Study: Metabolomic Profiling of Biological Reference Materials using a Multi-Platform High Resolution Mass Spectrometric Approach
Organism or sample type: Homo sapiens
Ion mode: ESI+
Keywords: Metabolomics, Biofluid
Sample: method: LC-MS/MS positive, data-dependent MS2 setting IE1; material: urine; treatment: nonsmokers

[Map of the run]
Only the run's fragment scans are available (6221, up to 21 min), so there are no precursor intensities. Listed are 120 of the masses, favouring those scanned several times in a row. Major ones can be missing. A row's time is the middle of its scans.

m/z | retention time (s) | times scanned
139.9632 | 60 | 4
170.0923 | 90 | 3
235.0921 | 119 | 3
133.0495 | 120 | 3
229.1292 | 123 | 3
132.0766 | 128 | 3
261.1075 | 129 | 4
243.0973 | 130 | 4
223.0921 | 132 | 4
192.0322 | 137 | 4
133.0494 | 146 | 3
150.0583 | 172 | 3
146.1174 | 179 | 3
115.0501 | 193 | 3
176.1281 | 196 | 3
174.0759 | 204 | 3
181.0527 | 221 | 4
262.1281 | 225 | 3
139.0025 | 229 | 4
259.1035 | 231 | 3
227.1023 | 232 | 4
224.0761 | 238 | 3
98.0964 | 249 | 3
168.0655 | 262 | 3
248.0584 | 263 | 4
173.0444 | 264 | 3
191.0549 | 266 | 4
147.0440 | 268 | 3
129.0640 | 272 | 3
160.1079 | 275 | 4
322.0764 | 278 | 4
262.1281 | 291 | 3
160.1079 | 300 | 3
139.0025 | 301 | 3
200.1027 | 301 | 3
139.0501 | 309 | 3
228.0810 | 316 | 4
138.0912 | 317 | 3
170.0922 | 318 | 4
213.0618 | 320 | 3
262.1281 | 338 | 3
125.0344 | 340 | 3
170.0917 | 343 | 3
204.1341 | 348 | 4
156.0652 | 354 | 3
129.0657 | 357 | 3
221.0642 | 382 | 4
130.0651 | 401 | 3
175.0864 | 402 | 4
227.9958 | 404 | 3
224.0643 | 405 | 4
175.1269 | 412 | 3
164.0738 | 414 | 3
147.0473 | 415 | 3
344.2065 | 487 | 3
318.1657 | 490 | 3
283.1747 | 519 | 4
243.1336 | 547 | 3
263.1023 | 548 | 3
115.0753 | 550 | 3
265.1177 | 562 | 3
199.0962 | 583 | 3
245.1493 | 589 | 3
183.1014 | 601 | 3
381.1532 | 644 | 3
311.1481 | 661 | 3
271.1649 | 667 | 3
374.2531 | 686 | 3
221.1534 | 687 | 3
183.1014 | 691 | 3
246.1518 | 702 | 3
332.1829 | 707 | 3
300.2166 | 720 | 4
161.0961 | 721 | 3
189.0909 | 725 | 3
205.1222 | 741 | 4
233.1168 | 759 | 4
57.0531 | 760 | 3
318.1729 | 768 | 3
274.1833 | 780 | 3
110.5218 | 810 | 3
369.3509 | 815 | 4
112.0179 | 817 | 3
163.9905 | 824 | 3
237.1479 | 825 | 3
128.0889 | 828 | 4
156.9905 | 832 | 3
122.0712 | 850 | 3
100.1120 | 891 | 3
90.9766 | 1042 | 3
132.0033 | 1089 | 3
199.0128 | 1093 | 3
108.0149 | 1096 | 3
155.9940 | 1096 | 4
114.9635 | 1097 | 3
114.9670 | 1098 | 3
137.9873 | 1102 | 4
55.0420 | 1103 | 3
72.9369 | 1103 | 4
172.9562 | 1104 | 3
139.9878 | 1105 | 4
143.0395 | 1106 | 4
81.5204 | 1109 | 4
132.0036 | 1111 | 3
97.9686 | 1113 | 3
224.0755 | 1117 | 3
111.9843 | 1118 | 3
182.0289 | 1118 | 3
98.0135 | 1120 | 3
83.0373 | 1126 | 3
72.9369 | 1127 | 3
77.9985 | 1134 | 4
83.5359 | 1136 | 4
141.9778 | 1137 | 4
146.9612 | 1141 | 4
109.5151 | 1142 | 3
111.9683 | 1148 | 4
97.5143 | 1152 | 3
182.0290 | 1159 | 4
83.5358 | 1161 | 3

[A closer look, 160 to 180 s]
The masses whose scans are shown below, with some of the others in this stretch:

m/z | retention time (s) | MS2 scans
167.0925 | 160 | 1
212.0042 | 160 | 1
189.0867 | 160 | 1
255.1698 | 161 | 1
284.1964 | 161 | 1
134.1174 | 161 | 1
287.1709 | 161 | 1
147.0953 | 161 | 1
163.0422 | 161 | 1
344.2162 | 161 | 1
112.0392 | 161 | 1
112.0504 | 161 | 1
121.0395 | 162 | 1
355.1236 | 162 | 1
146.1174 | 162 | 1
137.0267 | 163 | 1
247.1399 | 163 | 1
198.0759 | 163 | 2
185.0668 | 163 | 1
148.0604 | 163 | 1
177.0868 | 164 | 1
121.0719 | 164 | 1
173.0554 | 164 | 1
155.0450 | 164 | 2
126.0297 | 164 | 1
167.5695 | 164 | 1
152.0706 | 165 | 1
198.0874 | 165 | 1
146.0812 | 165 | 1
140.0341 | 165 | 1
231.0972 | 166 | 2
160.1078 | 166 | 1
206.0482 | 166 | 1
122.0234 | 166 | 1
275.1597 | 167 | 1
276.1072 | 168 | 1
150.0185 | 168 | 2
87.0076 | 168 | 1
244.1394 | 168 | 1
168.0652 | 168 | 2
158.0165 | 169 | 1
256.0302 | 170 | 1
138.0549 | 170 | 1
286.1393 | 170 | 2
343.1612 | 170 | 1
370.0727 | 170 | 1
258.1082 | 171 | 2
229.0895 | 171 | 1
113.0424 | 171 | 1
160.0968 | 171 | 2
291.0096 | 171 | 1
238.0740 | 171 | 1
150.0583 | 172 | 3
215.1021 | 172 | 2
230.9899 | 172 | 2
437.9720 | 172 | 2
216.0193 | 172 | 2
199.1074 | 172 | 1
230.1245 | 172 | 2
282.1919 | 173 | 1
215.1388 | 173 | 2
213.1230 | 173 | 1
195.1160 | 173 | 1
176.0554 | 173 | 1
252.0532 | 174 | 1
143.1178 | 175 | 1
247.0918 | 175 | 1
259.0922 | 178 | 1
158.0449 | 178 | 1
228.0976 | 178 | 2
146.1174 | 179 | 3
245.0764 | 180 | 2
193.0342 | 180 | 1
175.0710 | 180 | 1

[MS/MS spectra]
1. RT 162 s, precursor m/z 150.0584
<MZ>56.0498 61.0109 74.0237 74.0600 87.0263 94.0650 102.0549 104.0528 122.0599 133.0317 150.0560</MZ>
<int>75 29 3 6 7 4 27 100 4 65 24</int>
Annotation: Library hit: Methionine; C5H11NO2S; [M+H]+; CSCCC(N)C(=O)O. Stereochemistry is not determined. Class: Organic acids and derivatives / Carboxylic acids and derivatives.
Annotated peaks: 133.0317 C5H9O2S+; 104.0528 C4H10NS+; 102.0549 C4H8NO2+; 87.0263 C4H7S+; 74.0600 C3H8NO+; 74.0237 C2H4NO2+; 61.0109 C2H5S+; 56.0498 C3H6N+

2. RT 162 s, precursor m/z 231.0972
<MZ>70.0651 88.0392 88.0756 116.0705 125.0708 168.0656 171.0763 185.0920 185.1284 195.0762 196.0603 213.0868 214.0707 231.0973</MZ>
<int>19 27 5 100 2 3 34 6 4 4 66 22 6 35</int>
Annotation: Likely Aspartyl-proline, NC(CC(=O)O)C(=O)N1CCCC1C(=O)O or a close isomer (C9H14N2O5, [M+H]+). Class: Carboxylic acids and derivatives.
Annotated peaks: 231.0973 precursor; 214.0707 C9H12NO5+; 213.0868 C9H13N2O4+; 196.0603 C9H10NO4+; 195.0762 C9H11N2O3+; 185.0920 C8H13N2O3+; 171.0763 C7H11N2O3+; 116.0705 C5H10NO2+; 88.0756 C4H10NO+; 88.0392 C3H6NO2+; 70.0651 C4H8N+

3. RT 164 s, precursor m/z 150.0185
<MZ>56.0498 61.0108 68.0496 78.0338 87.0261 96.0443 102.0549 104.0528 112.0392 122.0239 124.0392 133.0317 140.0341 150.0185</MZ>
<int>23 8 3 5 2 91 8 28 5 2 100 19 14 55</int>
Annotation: The ion is C7H4NO3+. Much of the strong signal is not assigned to this ion.

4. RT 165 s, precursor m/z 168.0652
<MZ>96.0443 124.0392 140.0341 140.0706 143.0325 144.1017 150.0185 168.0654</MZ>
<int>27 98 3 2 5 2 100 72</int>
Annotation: The ion is C8H10NO3+.
Annotated peaks: 168.0654 precursor; 124.0392 C6H6NO2+; 96.0443 C5H6NO+

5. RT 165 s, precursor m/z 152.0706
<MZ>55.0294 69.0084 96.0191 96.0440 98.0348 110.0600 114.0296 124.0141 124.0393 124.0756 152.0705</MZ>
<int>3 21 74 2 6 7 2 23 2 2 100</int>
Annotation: The ion is C8H10NO2+. This scan alone may not settle the call.

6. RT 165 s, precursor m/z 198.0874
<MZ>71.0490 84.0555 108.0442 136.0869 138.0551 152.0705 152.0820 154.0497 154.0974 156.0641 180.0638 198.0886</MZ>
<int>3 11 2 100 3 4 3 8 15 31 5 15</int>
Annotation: C8H12N3O3+; most likely C8H11N3O3 as [M+H]+. No structure assigned.
Annotated peaks: 198.0886 precursor; 154.0974 C7H12N3O+; 154.0497 C7H8NO3+; 136.0869 C7H10N3+; 84.0555 C3H6N3+

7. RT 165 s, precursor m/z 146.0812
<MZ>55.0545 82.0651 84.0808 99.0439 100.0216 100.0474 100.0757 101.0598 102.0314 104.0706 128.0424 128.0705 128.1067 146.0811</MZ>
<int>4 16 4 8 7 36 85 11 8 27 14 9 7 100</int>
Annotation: C6H12NO3+; most likely C6H11NO3 as [M+H]+. No structure assigned.
Annotated peaks: 146.0811 precursor; 128.0705 C6H10NO2+; 104.0706 C4H10NO2+; 101.0598 C5H9O2+; 100.0757 C5H10NO+; 99.0439 C5H7O2+; 84.0808 C5H10N+; 82.0651 C5H8N+; 55.0545 C4H7+

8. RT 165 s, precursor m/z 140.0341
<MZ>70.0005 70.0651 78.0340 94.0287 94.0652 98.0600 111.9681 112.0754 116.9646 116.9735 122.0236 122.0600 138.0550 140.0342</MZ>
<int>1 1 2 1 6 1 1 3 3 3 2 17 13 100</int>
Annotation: C6H6NO3+; most likely C6H5NO3 as [M+H]+. No structure assigned.

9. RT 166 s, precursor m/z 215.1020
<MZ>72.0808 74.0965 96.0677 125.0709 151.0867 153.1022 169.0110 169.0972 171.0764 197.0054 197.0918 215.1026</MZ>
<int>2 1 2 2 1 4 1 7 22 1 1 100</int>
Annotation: C9H15N2O4+; most likely C9H14N2O4 as [M+H]+. No structure assigned.
Structure candidates for C9H14N2O4 [M+H]+, most likely first: 12% CC(O)C(O)(Cc1cncn1C)C(=O)O (in silico); 88% none of these
Annotated peaks: 215.1026 precursor; 197.0918 C9H13N2O3+; 171.0764 C7H11N2O3+; 169.0972 C8H13N2O2+; 153.1022 C8H13N2O+; 125.0709 C6H9N2O+; 74.0965 C4H12N+; 72.0808 C4H10N+

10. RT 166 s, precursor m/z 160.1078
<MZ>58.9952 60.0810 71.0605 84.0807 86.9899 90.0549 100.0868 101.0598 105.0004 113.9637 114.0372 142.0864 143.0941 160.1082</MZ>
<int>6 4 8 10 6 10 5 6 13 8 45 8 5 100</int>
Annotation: C6H14N3O2+; most likely C6H13N3O2 as [M+H]+. No structure assigned.

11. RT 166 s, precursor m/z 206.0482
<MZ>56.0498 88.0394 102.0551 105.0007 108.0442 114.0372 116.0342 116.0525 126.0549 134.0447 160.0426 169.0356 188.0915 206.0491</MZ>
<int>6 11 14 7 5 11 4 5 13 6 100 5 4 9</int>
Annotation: Level 3: related to the [M+H]+ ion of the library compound, CC(NC(CS)C(=O)O)C(=O)O, with +C (+12.0000 Da). Ion C7H12NO4S+, neutral C7H11NO4S. The link is tentative.
Annotated peaks: 206.0491 precursor; 160.0426 C6H10NO2S+; 126.0549 C6H8NO2+; 114.0372 C5H8NS+; 105.0007 C3H5O2S+; 102.0551 C4H8NO2+

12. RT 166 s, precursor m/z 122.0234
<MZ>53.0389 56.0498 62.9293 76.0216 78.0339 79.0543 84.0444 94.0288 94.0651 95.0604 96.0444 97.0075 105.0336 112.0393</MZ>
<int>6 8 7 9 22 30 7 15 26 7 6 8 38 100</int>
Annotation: Elutes with scan 8, and the two masses fit one molecule, C6H5NO3, as [M+H]+ there and [M+H-H2O]+ here. The ion is then C6H4NO2+.

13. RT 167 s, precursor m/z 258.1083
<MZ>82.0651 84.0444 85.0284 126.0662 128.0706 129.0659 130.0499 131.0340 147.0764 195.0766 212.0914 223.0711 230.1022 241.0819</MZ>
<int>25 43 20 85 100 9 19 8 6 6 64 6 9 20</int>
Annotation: C10H16N3O5+; most likely C10H15N3O5 as [M+H]+. No structure assigned.
Annotated peaks: 241.0819 C10H13N2O5+; 223.0711 C10H11N2O4+; 195.0766 C9H11N2O3+; 147.0764 C5H11N2O3+; 131.0340 C5H7O4+; 130.0499 C5H8NO3+; 129.0659 C5H9N2O2+; 128.0706 C6H10NO2+; 126.0662 C5H8N3O+; 85.0284 C4H5O2+; 84.0444 C4H6NO+; 82.0651 C5H8N+

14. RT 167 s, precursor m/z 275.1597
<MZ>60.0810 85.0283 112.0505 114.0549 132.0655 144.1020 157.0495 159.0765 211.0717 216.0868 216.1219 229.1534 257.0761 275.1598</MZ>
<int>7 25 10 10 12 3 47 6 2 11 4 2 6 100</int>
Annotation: C12H23N2O5+; most likely C12H22N2O5 as [M+H]+. No structure assigned. Class: Fatty Acyls.
Structure candidates for C12H22N2O5 [M+H]+, most likely first: 20% CC(=O)NCCC(=O)OC(CC(=O)[O-])C[N+](C)(C)C (in silico); 80% none of these
Annotated peaks: 275.1598 precursor; 216.0868 C9H14NO5+; 159.0765 C6H11N2O3+; 157.0495 C7H9O4+; 144.1020 C7H14NO2+; 132.0655 C5H10NO3+; 114.0549 C5H8NO2+; 85.0283 C4H5O2+; 60.0810 C3H10N+

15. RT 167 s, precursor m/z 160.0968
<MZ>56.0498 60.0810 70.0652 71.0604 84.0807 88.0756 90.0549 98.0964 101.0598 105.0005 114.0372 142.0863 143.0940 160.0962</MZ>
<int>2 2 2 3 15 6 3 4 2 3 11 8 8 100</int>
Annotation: C7H14NO3+; most likely C7H13NO3 as [M+H]+. No structure assigned.
Annotated peaks: 160.0962 precursor; 142.0863 C7H12NO2+; 101.0598 C5H9O2+; 98.0964 C6H12N+; 90.0549 C3H8NO2+; 88.0756 C4H10NO+; 84.0807 C5H10N+; 70.0652 C4H8N+; 60.0810 C3H10N+; 56.0498 C3H6N+

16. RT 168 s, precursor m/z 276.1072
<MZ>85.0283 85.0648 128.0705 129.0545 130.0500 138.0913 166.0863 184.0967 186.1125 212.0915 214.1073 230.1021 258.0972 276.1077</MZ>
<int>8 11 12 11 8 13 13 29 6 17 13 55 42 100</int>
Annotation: The ion is C11H18NO7+. Class: Carboxylic acids and derivatives.
Annotated peaks: 276.1077 precursor; 258.0972 C11H16NO6+; 230.1021 C10H16NO5+; 214.1073 C10H16NO4+; 212.0915 C10H14NO4+; 186.1125 C9H16NO3+; 184.0967 C9H14NO3+; 166.0863 C9H12NO2+; 138.0913 C8H12NO+; 130.0500 C5H8NO3+; 129.0545 C6H9O3+; 128.0705 C6H10NO2+; 85.0648 C5H9O+; 85.0283 C4H5O2+

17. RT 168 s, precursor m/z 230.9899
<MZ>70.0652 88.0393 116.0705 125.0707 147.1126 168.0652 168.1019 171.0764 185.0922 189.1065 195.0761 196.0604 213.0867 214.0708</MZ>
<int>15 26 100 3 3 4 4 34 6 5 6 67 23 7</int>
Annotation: Unassigned.

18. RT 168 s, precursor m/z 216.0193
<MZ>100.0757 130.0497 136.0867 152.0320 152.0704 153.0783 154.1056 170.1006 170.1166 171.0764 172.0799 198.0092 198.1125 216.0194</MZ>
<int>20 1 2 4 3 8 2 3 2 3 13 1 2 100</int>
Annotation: Not annotated.

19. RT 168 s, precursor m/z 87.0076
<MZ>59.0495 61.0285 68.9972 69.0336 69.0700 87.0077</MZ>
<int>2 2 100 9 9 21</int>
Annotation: The ion is C3H3O3+.
Annotated peaks: 87.0077 precursor; 68.9972 C3HO2+

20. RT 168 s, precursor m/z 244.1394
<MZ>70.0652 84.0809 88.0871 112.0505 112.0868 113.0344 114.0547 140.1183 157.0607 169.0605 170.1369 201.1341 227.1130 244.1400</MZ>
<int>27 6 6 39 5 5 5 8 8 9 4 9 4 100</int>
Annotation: Ion formula probably C9H18N5O3+. This scan alone may not settle the call.
Annotated peaks: 244.1400 precursor; 227.1130 C9H15N4O3+; 201.1341 C8H17N4O2+; 169.0605 C7H9N2O3+; 157.0607 C6H9N2O3+; 140.1183 C7H14N3+; 114.0547 C5H8NO2+; 113.0344 C4H5N2O2+; 112.0868 C5H10N3+; 112.0505 C4H6N3O+; 88.0871 C3H10N3+; 84.0809 C5H10N+; 70.0652 C4H8N+

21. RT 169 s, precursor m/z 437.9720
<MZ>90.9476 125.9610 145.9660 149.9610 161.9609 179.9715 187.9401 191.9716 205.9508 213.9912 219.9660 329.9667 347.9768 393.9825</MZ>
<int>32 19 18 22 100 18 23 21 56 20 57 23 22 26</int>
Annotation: Likely inorganic or metal-containing ion.

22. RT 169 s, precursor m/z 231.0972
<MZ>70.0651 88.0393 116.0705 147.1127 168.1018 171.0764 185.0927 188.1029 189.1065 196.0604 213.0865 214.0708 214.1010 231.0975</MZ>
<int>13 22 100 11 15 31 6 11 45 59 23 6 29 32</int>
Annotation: [M+H]+ of C9H14N2O5; a weak lead is Aspartyl-proline, NC(CC(=O)O)C(=O)N1CCCC1C(=O)O or something close to it. Class: Carboxylic acids and derivatives.
Annotated peaks: 231.0975 precursor; 214.0708 C9H12NO5+; 213.0865 C9H13N2O4+; 196.0604 C9H10NO4+; 185.0927 C8H13N2O3+; 171.0764 C7H11N2O3+; 147.1127 C6H15N2O2+; 116.0705 C5H10NO2+; 88.0393 C3H6NO2+; 70.0651 C4H8N+

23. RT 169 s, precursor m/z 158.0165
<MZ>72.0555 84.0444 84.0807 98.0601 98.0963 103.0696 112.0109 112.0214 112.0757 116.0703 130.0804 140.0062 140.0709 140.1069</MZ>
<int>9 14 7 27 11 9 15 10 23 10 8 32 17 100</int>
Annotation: Losses from the precursor: H2O to 140.0062, CH2O2 to 112.0109.

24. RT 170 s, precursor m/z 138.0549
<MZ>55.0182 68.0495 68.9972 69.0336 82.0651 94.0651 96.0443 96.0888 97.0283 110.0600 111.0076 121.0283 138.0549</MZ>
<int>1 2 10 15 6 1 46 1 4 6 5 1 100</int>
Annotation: The ion is C7H8NO2+.
Annotated peaks: 138.0549 precursor; 110.0600 C6H8NO+; 97.0283 C5H5O2+; 96.0443 C5H6NO+; 82.0651 C5H8N+; 69.0336 C4H5O+; 68.9972 C3HO2+

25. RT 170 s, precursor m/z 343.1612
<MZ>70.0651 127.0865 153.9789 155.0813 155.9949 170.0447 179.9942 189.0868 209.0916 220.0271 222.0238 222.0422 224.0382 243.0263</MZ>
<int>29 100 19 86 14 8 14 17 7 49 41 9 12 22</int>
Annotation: C14H23N4O6+; most likely C14H22N4O6 as [M+H]+. No structure assigned.
Structure candidates for C14H22N4O6 [M+H]+, most likely first: 7% NCC(=O)N1CCCC1C(=O)N1CC(O)CC1C(=O)NCC(=O)O (in silico); 6% NCC(=O)N1CCCC1C(=O)NCC(=O)N1CC(O)CC1C(=O)O; 87% none of these
Annotated peaks: 209.0916 C10H13N2O3+; 189.0868 C7H13N2O4+; 170.0447 C7H8NO4+; 155.0813 C7H11N2O2+; 127.0865 C6H11N2O+; 70.0651 C4H8N+

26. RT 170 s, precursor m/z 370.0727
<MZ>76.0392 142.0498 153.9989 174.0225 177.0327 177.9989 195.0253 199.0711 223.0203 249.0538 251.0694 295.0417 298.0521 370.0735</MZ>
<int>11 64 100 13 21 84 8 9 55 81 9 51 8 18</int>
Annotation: Ion formula probably C11H20N3O7S2+. This ion alone may not settle the call.
Annotated peaks: 370.0735 precursor; 298.0521 C8H16N3O5S2+; 295.0417 C9H15N2O5S2+; 251.0694 C8H15N2O5S+; 249.0538 C8H13N2O5S+; 223.0203 C6H11N2O3S2+; 199.0711 C8H11N2O4+; 177.0327 C5H9N2O3S+; 174.0225 C6H8NO3S+; 142.0498 C6H8NO3+; 76.0392 C2H6NO2+

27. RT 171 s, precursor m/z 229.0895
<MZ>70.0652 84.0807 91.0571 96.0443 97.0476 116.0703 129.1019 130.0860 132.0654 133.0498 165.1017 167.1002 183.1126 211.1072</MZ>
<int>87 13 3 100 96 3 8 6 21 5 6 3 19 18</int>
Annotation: The ion is C10H14NO5+. The selected precursor is its M+1 isotope peak.

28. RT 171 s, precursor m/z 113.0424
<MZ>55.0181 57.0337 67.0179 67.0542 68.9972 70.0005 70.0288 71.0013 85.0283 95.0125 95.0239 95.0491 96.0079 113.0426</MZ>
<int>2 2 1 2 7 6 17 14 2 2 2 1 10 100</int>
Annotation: Fragments with one fitting formula: 67.0542 C5H7+.

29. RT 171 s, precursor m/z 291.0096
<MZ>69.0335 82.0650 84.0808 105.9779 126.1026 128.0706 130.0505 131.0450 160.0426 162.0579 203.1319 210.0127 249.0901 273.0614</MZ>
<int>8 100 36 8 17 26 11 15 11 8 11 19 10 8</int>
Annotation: Fragments with one fitting formula: 84.0808 C5H10N+, 82.0650 C5H8N+, 69.0335 C4H5O+. Tentative formulas, best first: C9H11N2O5S2+ 0.08.

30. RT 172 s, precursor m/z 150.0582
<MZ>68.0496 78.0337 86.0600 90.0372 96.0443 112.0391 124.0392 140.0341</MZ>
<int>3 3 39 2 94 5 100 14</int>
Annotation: C5H12NO2S+; most likely C5H11NO2S as [M+H]+. No structure assigned. This scan alone may not settle the call.
Annotated peaks: 96.0443 C5H6NO+; 86.0600 C4H8NO+

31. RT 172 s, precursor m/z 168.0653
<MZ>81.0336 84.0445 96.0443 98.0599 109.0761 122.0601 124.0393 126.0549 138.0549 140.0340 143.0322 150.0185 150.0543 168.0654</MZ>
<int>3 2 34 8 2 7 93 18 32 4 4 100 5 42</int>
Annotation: The ion is C8H10NO3+.
Annotated peaks: 168.0654 precursor; 150.0543 C8H8NO2+; 140.0340 C6H6NO3+; 138.0549 C7H8NO2+; 126.0549 C6H8NO2+; 124.0393 C6H6NO2+; 122.0601 C7H8NO+; 98.0599 C5H8NO+; 96.0443 C5H6NO+

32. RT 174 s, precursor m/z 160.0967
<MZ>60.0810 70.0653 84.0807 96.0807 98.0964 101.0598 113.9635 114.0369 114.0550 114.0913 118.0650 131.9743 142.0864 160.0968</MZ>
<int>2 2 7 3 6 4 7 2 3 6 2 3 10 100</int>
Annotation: C7H14NO3+; most likely C7H13NO3 as [M+H]+. No structure assigned.
Annotated peaks: 160.0968 precursor; 142.0864 C7H12NO2+; 114.0913 C6H12NO+; 114.0550 C5H8NO2+; 101.0598 C5H9O2+; 98.0964 C6H12N+; 96.0807 C6H10N+; 84.0807 C5H10N+; 70.0653 C4H8N+; 60.0810 C3H10N+

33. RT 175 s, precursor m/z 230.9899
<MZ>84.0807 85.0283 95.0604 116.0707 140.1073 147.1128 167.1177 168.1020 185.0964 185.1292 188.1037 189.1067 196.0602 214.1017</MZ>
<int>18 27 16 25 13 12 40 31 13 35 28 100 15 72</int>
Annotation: No annotation.

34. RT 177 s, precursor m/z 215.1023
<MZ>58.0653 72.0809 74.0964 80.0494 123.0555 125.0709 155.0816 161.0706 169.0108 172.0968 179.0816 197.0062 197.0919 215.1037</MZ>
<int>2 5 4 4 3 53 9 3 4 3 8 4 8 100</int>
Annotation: C9H15N2O4+; most likely C9H14N2O4 as [M+H]+. No structure assigned.
Structure candidates for C9H14N2O4 [M+H]+, most likely first: 12% OCC1OC(C2=NCC=CN2)C(O)C1O; 11% Cc1ncc(C2OC(CO)C(O)C2O)[nH]1 (in silico); 5% CC1=C(O)NC(CC(=O)C(O)CO)=CN1; 5% Cc1nc[nH]c1C1OC(CO)C(O)C1O; 67% none of these
Annotated peaks: 215.1037 precursor; 197.0919 C9H13N2O3+; 179.0816 C9H11N2O2+; 172.0968 C8H14NO3+; 161.0706 C9H9N2O+; 155.0816 C7H11N2O2+; 125.0709 C6H9N2O+; 123.0555 C6H7N2O+; 80.0494 C5H6N+; 74.0964 C4H12N+; 72.0809 C4H10N+

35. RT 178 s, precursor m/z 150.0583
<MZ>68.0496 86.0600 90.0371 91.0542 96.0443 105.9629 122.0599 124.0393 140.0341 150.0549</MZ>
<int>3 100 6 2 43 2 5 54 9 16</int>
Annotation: C5H12NO2S+; most likely C5H11NO2S as [M+H]+. No structure assigned. This scan alone may not settle the call.
Annotated peaks: 96.0443 C5H6NO+; 90.0371 C3H8NS+; 86.0600 C4H8NO+

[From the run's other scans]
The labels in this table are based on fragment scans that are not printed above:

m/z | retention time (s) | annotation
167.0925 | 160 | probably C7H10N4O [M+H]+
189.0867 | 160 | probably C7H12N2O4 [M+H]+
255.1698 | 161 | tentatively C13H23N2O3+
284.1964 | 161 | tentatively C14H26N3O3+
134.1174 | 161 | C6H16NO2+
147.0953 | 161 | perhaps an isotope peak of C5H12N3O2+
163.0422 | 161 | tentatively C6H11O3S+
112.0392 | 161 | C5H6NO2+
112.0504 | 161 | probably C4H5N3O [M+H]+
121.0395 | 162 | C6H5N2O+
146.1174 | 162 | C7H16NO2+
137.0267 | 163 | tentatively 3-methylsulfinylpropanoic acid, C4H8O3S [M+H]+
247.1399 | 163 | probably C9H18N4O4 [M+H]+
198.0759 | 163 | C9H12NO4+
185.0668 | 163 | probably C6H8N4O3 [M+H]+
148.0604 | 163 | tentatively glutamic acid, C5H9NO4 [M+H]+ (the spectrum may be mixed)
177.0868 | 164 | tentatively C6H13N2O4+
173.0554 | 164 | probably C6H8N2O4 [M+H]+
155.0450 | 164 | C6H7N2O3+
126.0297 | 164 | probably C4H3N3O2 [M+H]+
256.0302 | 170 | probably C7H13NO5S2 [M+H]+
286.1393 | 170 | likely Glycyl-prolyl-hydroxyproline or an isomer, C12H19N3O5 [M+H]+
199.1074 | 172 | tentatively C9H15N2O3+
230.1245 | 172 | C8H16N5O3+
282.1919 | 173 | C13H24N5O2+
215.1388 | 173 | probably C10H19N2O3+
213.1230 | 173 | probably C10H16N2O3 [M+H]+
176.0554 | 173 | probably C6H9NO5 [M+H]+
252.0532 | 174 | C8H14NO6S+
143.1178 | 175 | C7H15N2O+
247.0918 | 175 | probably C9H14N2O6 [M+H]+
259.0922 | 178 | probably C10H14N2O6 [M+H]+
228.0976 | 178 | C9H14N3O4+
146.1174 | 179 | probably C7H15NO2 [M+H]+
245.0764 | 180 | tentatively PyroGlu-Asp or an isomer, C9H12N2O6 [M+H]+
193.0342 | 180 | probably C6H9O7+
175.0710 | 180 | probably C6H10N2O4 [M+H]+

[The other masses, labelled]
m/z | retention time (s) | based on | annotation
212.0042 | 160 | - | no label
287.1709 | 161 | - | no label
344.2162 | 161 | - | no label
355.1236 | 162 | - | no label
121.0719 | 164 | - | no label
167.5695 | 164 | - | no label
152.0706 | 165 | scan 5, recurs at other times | probably C8H10NO2+ (perhaps background, or a peak's tail)
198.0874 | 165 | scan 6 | probably C8H11N3O3 [M+H]+
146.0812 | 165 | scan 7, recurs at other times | probably C6H11NO3 [M+H]+ (perhaps background, or a peak's tail)
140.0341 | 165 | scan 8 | probably C6H5NO3 [M+H]+
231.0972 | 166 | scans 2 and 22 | likely Aspartyl-proline or an isomer, C9H14N2O5 [M+H]+
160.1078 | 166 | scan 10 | probably C6H13N3O2 [M+H]+
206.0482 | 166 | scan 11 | probably C7H11NO4S [M+H]+
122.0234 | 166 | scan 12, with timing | probably [M+H-H2O]+ of the molecule that gives 140.0341 (C6H5NO3)
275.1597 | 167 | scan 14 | probably C12H22N2O5 [M+H]+
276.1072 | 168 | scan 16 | C11H18NO7+
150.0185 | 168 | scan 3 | probably C7H4NO3+ (the spectrum may be mixed)
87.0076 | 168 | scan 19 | C3H3O3+
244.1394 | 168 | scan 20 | tentatively C9H18N5O3+
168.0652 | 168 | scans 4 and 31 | C8H10NO3+
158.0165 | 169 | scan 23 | no label
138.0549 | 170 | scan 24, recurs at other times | C7H8NO2+ (perhaps background, or a peak's tail)
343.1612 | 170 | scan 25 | probably C14H22N4O6 [M+H]+
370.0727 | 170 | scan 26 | tentatively C11H20N3O7S2+
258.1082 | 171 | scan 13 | probably C10H15N3O5 [M+H]+
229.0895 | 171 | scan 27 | perhaps an isotope peak of C10H14NO5+
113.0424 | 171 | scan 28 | no label
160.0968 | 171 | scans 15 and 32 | probably C7H13NO3 [M+H]+
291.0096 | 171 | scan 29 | no label
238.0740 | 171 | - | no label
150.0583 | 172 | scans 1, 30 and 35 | putatively Methionine, C5H11NO2S [M+H]+
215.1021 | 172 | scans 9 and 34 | probably C9H14N2O4 [M+H]+
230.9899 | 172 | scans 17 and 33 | no label
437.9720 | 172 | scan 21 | probably an inorganic or metal-containing ion
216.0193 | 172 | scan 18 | no label
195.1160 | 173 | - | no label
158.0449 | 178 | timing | probably [M+H-H2O]+ of the molecule that gives 176.0554 (C6H9NO5)

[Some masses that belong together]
- At 165 s, 2 masses probably come from one molecule, C6H5NO3: 140.0341 [M+H]+ and 122.0234 [M+H-H2O]+.
- At 173 s, 2 masses probably come from one molecule, C6H9NO5: 176.0554 [M+H]+ and 158.0449 [M+H-H2O]+.